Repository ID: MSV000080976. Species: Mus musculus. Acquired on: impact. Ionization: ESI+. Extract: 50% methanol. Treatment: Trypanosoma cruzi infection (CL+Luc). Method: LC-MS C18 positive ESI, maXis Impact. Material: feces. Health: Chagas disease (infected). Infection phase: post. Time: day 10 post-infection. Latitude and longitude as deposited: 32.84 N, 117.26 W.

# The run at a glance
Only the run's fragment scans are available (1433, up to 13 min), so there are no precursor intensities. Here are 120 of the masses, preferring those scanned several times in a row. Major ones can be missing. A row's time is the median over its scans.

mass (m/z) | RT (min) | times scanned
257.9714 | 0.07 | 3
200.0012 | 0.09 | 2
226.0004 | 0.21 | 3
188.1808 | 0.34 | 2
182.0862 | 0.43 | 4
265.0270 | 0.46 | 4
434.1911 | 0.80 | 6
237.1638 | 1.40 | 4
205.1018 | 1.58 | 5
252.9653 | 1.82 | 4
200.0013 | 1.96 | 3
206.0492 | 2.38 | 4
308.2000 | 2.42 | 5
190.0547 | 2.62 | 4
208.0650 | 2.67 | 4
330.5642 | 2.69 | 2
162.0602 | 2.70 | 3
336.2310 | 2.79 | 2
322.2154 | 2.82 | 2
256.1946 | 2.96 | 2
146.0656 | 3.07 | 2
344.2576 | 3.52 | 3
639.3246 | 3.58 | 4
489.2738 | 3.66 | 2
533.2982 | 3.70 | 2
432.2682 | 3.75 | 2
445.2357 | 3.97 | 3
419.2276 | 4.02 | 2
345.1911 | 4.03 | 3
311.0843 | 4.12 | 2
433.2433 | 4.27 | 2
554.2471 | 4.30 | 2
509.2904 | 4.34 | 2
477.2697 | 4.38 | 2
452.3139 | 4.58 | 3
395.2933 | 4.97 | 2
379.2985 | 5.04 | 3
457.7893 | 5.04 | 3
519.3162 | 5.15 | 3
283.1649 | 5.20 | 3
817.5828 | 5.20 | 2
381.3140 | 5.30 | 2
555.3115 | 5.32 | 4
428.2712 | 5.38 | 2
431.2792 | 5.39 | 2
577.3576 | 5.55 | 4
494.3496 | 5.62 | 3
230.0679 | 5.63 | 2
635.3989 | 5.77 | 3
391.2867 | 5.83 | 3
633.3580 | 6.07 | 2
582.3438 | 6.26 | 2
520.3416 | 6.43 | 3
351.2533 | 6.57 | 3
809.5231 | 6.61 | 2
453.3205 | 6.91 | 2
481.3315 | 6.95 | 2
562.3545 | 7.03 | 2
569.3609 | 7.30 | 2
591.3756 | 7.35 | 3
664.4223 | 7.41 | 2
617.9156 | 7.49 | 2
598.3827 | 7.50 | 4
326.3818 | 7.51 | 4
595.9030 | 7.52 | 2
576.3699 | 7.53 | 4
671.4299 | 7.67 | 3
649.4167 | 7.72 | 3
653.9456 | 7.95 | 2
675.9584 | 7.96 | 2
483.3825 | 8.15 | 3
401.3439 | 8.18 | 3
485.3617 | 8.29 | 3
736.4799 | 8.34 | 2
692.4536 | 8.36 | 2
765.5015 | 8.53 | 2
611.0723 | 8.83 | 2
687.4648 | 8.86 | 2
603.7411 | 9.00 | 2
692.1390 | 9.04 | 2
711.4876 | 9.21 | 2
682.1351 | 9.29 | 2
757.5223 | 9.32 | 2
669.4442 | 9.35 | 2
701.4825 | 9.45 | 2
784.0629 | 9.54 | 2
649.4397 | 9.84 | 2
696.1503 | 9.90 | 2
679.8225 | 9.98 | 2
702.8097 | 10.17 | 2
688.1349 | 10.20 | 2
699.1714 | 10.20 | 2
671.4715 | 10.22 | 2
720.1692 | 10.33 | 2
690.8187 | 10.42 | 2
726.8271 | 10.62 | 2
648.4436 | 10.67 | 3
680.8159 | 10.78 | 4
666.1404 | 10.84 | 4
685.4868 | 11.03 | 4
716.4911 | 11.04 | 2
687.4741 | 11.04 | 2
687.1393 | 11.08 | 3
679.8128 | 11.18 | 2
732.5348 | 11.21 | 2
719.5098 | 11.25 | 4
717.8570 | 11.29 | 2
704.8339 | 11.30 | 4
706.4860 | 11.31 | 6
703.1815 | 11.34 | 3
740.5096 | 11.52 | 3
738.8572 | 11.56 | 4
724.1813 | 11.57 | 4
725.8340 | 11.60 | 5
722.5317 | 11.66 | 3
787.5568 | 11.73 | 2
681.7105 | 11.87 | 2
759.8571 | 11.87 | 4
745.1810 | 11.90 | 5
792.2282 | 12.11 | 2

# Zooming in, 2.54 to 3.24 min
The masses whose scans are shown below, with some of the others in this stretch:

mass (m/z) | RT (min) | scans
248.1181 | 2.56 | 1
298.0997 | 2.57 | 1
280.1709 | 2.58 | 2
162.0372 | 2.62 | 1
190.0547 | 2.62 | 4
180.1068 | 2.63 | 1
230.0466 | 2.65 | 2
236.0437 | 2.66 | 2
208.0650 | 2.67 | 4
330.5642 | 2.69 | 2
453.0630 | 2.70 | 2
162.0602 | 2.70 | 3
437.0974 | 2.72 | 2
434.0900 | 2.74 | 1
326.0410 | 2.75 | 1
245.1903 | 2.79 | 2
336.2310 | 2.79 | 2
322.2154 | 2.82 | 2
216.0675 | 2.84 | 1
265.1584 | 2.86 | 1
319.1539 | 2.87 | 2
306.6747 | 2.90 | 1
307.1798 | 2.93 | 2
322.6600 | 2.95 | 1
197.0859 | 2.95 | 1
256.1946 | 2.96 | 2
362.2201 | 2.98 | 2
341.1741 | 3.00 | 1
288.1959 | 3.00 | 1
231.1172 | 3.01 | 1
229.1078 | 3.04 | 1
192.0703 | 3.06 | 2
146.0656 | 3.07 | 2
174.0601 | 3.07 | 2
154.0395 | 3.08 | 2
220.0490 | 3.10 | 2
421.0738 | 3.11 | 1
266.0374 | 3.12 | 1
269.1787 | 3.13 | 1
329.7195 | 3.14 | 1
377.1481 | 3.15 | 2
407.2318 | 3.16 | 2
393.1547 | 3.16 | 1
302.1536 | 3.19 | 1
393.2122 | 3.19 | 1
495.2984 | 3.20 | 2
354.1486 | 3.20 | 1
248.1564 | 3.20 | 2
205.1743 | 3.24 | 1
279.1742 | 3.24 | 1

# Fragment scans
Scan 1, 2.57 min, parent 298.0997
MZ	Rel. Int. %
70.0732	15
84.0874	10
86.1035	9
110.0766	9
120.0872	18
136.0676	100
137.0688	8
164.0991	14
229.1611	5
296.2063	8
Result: [M+H]+ of C11H15N5O3S; best candidate, uncertain: 5'-methylthioadenosine, CSCC1OC(n2cnc3c(N)ncnc32)C(O)C1O. A better scan would help confirm this.
Structure candidates for C11H15N5O3S [M+H]+, most likely first: 5'-methylthioadenosine, CSCC1OC(n2cnc3c(N)ncnc32)C(O)C1O (0.64); something else (0.36)

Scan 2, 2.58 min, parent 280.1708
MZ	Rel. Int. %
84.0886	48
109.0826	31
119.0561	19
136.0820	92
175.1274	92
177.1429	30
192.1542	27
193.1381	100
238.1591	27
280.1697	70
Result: Losses from the precursor: C2H2O to 238.1591. No confident formula. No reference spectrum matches.

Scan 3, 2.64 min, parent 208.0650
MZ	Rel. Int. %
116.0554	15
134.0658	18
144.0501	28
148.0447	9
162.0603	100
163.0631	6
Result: Losses from the precursor: CH2O2 to 162.0603, CH2O2 + H2O to 144.0501, C2H2O3 to 134.0658. Assigned ions: 162.0603 C6H12NO2S+, 144.0501 C6H10NOS+. Ion C7H14NO4S+, likely [M+H]+ of C7H13NO4S; structure open.

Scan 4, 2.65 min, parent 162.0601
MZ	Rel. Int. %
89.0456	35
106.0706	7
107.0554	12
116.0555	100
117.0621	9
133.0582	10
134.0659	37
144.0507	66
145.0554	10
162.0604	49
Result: Losses from the precursor: H2O to 144.0507, CO to 134.0659, CH2O2 to 116.0555. Best ion formula, uncertain: C6H12NO2S+. A better scan would help confirm this.

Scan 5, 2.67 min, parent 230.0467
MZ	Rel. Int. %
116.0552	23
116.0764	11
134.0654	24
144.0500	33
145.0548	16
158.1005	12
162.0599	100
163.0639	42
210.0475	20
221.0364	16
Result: Elutes with scan 3, and the two masses fit one molecule, C7H13NO4S, as [M+H]+ there and [M+Na]+ here. The ion is then C7H13NNaO4S+.

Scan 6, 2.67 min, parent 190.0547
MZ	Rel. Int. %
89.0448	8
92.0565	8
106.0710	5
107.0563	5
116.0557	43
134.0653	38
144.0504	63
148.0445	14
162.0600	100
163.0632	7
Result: Elutes with scan 3, and together they fit one molecule, C7H13NO4S, as [M+H]+ there and [M+H-H2O]+ here. That would make the ion C7H12NO3S+.
Structure candidates for C7H11NO3S [M+H]+, most likely first: CC(NC1CCSC1=O)C(=O)O (0.10); CC1(C)SCC(C(=O)O)N1C=O (0.09); 3-[formyl(methyl)amino]thiolane-3-carboxylic acid, CN(C=O)C1(C(=O)O)CCSC1 (0.04); 3-formyl-5,5-dimethyl-1,3-thiazolidine-4-carboxylic acid, CC1(C)SCN(C=O)C1C(=O)O (0.03); 6,6-dimethyl-5-oxothiomorpholine-3-carboxylic acid, CC1(C)SCC(C(=O)O)NC1=O (0.03); something else (0.71)

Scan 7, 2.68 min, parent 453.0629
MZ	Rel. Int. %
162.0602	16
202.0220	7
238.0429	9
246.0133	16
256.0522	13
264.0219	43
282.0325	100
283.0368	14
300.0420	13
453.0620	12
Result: Ranked ion formulas (unconfirmed): C18H17N2O10S+, score 0.22. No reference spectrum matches.

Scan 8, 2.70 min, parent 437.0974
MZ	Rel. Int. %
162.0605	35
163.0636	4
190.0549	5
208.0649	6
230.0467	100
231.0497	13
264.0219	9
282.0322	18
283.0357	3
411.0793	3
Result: Best ion formula, uncertain: C20H18N2NaO8+.

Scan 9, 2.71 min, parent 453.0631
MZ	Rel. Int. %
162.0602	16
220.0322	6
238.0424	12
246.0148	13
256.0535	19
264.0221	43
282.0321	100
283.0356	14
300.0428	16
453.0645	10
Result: Ranked ion formulas (unconfirmed): C18H17N2O10S+, score 0.15. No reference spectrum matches.

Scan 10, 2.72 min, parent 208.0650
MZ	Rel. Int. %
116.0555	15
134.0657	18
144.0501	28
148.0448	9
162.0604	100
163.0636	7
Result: Losses from the precursor: CH2O2 to 162.0604, CH2O2 + H2O to 144.0501, C2H2O3 to 134.0657. Ion C7H14NO4S+, likely [M+H]+ of C7H13NO4S; structure open.

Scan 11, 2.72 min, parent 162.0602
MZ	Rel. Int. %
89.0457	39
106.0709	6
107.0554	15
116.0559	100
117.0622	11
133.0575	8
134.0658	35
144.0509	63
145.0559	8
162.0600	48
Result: Losses from the precursor: H2O to 144.0509, CO to 134.0658. Best ion formula, uncertain: C6H12NO2S+. A better scan would help confirm this.

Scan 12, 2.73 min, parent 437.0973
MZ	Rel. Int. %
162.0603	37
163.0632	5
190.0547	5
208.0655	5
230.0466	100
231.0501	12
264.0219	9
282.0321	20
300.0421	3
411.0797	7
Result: Best ion formula, uncertain: C20H18N2NaO8+.

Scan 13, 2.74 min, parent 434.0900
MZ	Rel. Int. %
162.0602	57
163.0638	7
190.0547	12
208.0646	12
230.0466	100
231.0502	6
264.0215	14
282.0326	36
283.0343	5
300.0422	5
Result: Ranked ion formulas (unconfirmed): C15H20N3O10S+, score 0.09. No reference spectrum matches.

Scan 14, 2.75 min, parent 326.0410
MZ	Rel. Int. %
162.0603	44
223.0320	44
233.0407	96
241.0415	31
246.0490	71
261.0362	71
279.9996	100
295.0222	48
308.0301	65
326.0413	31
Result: Losses from the precursor: H2O to 308.0301, C2H6O to 279.9996. Peaks explained: 308.0301 C11H10N5O2S2+, 241.0415 C8H9N4O3S+. The ion is C11H12N5O3S2+.

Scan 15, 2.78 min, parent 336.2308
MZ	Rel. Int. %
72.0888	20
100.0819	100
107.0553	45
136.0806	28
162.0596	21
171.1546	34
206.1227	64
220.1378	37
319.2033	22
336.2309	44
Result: Losses from the precursor: NH3 to 319.2033. The ion is C18H30N3O3+. A better scan would help confirm this. Much of the strong signal is not assigned to this ion.

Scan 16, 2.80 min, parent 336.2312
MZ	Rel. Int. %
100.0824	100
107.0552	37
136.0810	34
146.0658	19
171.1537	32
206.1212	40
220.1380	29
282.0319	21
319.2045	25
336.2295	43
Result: Losses from the precursor: NH3 to 319.2045. The ion is C18H30N3O3+. A better scan would help confirm this. Much of the strong signal is not assigned to this ion.

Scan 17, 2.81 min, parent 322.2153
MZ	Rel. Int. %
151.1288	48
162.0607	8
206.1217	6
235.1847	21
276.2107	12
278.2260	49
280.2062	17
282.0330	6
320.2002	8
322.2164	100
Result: Losses from the precursor: C2H2O to 280.2062, CO2 to 278.2260, CH2O2 to 276.2107. No confident formula. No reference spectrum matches.

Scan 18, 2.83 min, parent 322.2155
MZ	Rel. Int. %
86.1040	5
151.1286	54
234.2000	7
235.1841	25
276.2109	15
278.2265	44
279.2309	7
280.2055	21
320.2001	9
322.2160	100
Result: Losses from the precursor: C2H2O to 280.2055, CO2 to 278.2265, CH2O2 to 276.2109. No confident formula. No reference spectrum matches.

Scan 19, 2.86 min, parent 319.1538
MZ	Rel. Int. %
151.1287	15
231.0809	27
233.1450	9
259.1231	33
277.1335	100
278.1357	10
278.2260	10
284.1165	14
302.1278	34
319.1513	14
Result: Losses from the precursor: NH3 to 302.1278, H2O + NH3 to 284.1165. Best ion formula, uncertain: C14H19N6O3+. A better scan would help confirm this.

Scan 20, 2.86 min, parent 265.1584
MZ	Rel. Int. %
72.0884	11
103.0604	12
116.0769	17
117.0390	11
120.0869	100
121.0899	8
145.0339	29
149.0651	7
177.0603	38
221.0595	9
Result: Ion C14H21N2O3+, likely [M+H]+ of C14H20N2O3; structure open. Much of the strong signal is not assigned to this ion.

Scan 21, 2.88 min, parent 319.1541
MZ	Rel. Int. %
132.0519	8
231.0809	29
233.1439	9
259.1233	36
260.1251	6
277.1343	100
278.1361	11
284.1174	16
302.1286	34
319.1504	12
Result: Losses from the precursor: NH3 to 302.1286, H2O + NH3 to 284.1174. Best ion formula, uncertain: C14H19N6O3+. A better scan would help confirm this. Much of the strong signal is not assigned to this ion.

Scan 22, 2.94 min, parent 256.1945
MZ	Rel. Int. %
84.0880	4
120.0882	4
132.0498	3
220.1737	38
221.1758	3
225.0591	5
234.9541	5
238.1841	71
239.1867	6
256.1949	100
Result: Losses from the precursor: H2O to 238.1841, 2 H2O to 220.1737. Best ion formula, uncertain: C14H26NO3+. A better scan would help confirm this.

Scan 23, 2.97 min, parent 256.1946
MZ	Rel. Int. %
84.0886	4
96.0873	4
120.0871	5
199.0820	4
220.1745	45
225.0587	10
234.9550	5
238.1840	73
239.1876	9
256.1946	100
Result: Losses from the precursor: H2O to 238.1840, 2 H2O to 220.1745. Best ion formula, uncertain: C14H26NO3+. A better scan would help confirm this.

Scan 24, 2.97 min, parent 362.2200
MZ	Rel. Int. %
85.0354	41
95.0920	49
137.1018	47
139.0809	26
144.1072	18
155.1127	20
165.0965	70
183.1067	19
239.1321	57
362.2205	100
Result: Best ion formula, uncertain: C17H32NO7+. Much of the strong signal is not assigned to this ion.

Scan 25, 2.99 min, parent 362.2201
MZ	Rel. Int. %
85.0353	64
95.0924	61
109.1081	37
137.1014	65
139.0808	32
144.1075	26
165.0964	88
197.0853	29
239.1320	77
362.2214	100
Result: Best ion formula, uncertain: C17H32NO7+. Much of the strong signal is not assigned to this ion.

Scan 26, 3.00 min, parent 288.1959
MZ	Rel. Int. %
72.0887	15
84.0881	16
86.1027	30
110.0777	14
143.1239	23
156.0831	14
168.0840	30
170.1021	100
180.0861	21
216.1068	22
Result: Best ion formula, uncertain: C13H26N3O4+. A better scan would help confirm this. Much of the strong signal is not assigned to this ion.

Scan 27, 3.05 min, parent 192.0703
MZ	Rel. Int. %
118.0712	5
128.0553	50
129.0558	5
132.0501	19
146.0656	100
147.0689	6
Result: Losses from the precursor: CH2O2 to 146.0656, C2H4O2 to 132.0501, CH2O2 + H2O to 128.0553. [M+H]+ of C7H13NO3S; best candidate, uncertain: N-acetyl-dl-methionine, CSCCC(NC(C)=O)C(=O)O.
Structure candidates for C7H13NO3S [M+H]+, most likely first: N-acetyl-dl-methionine, CSCCC(NC(C)=O)C(=O)O (0.52); CC(=O)CNC(CCS)C(=O)O (0.05); something else (0.43)

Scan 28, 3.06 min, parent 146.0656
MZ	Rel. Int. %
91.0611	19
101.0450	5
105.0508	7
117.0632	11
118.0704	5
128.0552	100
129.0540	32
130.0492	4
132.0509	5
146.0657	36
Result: Losses from the precursor: H2O to 128.0552. Best ion formula, uncertain: C6H12NOS+. A better scan would help confirm this.

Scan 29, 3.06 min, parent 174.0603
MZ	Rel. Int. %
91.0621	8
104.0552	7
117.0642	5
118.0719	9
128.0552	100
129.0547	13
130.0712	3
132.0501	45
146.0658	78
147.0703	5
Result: Comes out with scan 27, and the two masses fit one molecule, C7H13NO3S, as [M+H]+ there and [M+H-H2O]+ here. The ion is then C7H12NO2S+.

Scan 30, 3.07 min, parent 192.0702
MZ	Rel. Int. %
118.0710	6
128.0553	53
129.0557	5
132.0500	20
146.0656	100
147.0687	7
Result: Losses from the precursor: CH2O2 to 146.0656, C2H4O2 to 132.0500, CH2O2 + H2O to 128.0553. No confident formula. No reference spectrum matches.

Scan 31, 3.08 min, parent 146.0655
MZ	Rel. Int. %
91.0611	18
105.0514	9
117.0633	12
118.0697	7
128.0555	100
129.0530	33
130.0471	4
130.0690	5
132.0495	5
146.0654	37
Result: Losses from the precursor: H2O to 128.0555. Best ion formula, uncertain: C6H12NOS+. A better scan would help confirm this.

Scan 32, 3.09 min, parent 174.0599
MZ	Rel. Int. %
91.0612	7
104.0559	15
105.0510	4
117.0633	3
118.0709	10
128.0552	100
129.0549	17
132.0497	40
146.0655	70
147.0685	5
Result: Appears at about the same time as scan 27, and the two masses fit one molecule, C7H13NO3S, as [M+H]+ there and [M+H-H2O]+ here. That would make the ion C7H12NO2S+.

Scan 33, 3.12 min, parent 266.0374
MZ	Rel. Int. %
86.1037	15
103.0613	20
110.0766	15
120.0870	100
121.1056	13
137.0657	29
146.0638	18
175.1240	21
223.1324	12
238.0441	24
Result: Losses from the precursor: CO to 238.0441. No confident formula. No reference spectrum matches.

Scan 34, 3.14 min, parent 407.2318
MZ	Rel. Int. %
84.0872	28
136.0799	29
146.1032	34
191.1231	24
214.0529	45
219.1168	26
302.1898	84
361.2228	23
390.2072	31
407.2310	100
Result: Losses from the precursor: NH3 to 390.2072. No confident formula. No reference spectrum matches.

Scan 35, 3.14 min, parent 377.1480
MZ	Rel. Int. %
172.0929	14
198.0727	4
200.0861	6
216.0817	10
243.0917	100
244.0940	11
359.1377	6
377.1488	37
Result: [M+H]+ of C17H20N4O6: Riboflavin, Cc1cc2nc3c(=O)[nH]c(=O)nc-3n(CC(O)C(O)C(O)CO)c2cc1C.
Structure candidates for C17H20N4O6 [M+H]+, most likely first: Riboflavin, Cc1cc2nc3c(=O)[nH]c(=O)nc-3n(CC(O)C(O)C(O)CO)c2cc1C (0.95); something else (0.05)

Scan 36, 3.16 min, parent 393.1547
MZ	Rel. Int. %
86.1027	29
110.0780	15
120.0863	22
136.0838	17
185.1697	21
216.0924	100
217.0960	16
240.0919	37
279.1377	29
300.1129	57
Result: Ion C16H21N6O6+, likely [M+H]+ of C16H20N6O6; structure open. A better scan would help confirm this.
Structure candidates for C16H20N6O6 [M+H]+, most likely first: COC(=O)NC(C(=O)OC)C(O)Cc1c(C)nc2n(C)c3nc[nH]c3c(=O)n12 (0.39); something else (0.61)

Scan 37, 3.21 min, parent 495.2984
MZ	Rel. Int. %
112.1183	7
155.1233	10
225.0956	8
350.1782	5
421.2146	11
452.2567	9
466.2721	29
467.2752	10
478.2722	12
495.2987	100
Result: Losses from the precursor: NH3 to 478.2722. Peaks explained: 478.2722 C28H36N3O4+, 466.2721 C27H36N3O4+, 421.2146 C25H29N2O4+. Ion C28H39N4O4+, likely [M+H]+ of C28H38N4O4; structure open.
Structure candidates for C28H38N4O4 [M+H]+, most likely first: O=C1CC2NCCCNCCCCN(CCCN1)C(=O)CCc1ccc(O)c(c1)Oc1ccc2cc1 (in silico) (0.17); something else (0.83)

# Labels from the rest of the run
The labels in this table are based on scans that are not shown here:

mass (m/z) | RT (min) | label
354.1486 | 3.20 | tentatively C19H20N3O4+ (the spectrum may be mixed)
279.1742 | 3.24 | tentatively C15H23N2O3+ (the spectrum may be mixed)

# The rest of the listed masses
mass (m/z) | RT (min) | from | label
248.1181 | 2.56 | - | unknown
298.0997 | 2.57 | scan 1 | tentatively 5'-methylthioadenosine, C11H15N5O3S [M+H]+
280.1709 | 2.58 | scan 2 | unknown
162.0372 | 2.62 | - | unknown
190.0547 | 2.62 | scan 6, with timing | probably [M+H-H2O]+ of the molecule that gives 208.0650 (C7H13NO4S)
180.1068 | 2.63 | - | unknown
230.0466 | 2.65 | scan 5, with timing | probably [M+Na]+ of the molecule that gives 208.0650 (C7H13NO4S)
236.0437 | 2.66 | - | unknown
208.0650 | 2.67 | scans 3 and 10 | probably C7H13NO4S [M+H]+
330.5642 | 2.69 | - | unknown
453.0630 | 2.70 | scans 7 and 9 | unknown
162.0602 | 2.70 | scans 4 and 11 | tentatively C6H12NO2S+
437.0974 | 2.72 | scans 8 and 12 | tentatively C20H18N2NaO8+
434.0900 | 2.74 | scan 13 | unknown
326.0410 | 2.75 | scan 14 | probably C11H12N5O3S2+
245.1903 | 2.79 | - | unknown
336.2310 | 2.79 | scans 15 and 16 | probably C18H30N3O3+ (the spectrum may be mixed)
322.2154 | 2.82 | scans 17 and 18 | unknown
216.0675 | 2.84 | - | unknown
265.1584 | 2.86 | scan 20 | probably C14H20N2O3 [M+H]+ (the spectrum may be mixed)
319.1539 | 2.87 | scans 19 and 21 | tentatively C14H19N6O3+
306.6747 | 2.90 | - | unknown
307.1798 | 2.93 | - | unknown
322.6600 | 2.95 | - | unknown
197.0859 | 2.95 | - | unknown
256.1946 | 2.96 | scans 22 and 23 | tentatively C14H26NO3+
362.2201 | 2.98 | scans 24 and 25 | tentatively C17H32NO7+ (the spectrum may be mixed)
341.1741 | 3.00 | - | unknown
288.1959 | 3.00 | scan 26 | tentatively C13H26N3O4+ (the spectrum may be mixed)
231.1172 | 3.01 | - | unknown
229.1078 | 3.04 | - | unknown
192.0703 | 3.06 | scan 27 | tentatively N-acetyl-dl-methionine, C7H13NO3S [M+H]+
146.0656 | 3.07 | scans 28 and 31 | tentatively C6H12NOS+
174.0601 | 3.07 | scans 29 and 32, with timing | probably [M+H-H2O]+ of the molecule that gives 192.0703 (tentatively N-acetyl-dl-methionine)
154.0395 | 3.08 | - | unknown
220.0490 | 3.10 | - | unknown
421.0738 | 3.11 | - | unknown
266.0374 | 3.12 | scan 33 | unknown
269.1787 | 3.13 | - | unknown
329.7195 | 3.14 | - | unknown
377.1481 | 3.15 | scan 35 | Riboflavin, C17H20N4O6 [M+H]+
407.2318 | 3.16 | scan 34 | unknown
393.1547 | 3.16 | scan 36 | probably C16H20N6O6 [M+H]+
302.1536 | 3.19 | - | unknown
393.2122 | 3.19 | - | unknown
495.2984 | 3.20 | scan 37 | probably C28H38N4O4 [M+H]+
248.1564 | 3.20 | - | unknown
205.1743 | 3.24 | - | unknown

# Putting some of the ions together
- At 2.67 min, 3 masses probably come from one molecule, C7H13NO4S: 208.0650 [M+H]+, 230.0466 [M+Na]+ and 190.0547 [M+H-H2O]+.
- At 3.06 min, 2 masses probably come from one molecule, tentatively N-acetyl-dl-methionine (C7H13NO3S): 192.0703 [M+H]+ and 174.0601 [M+H-H2O]+.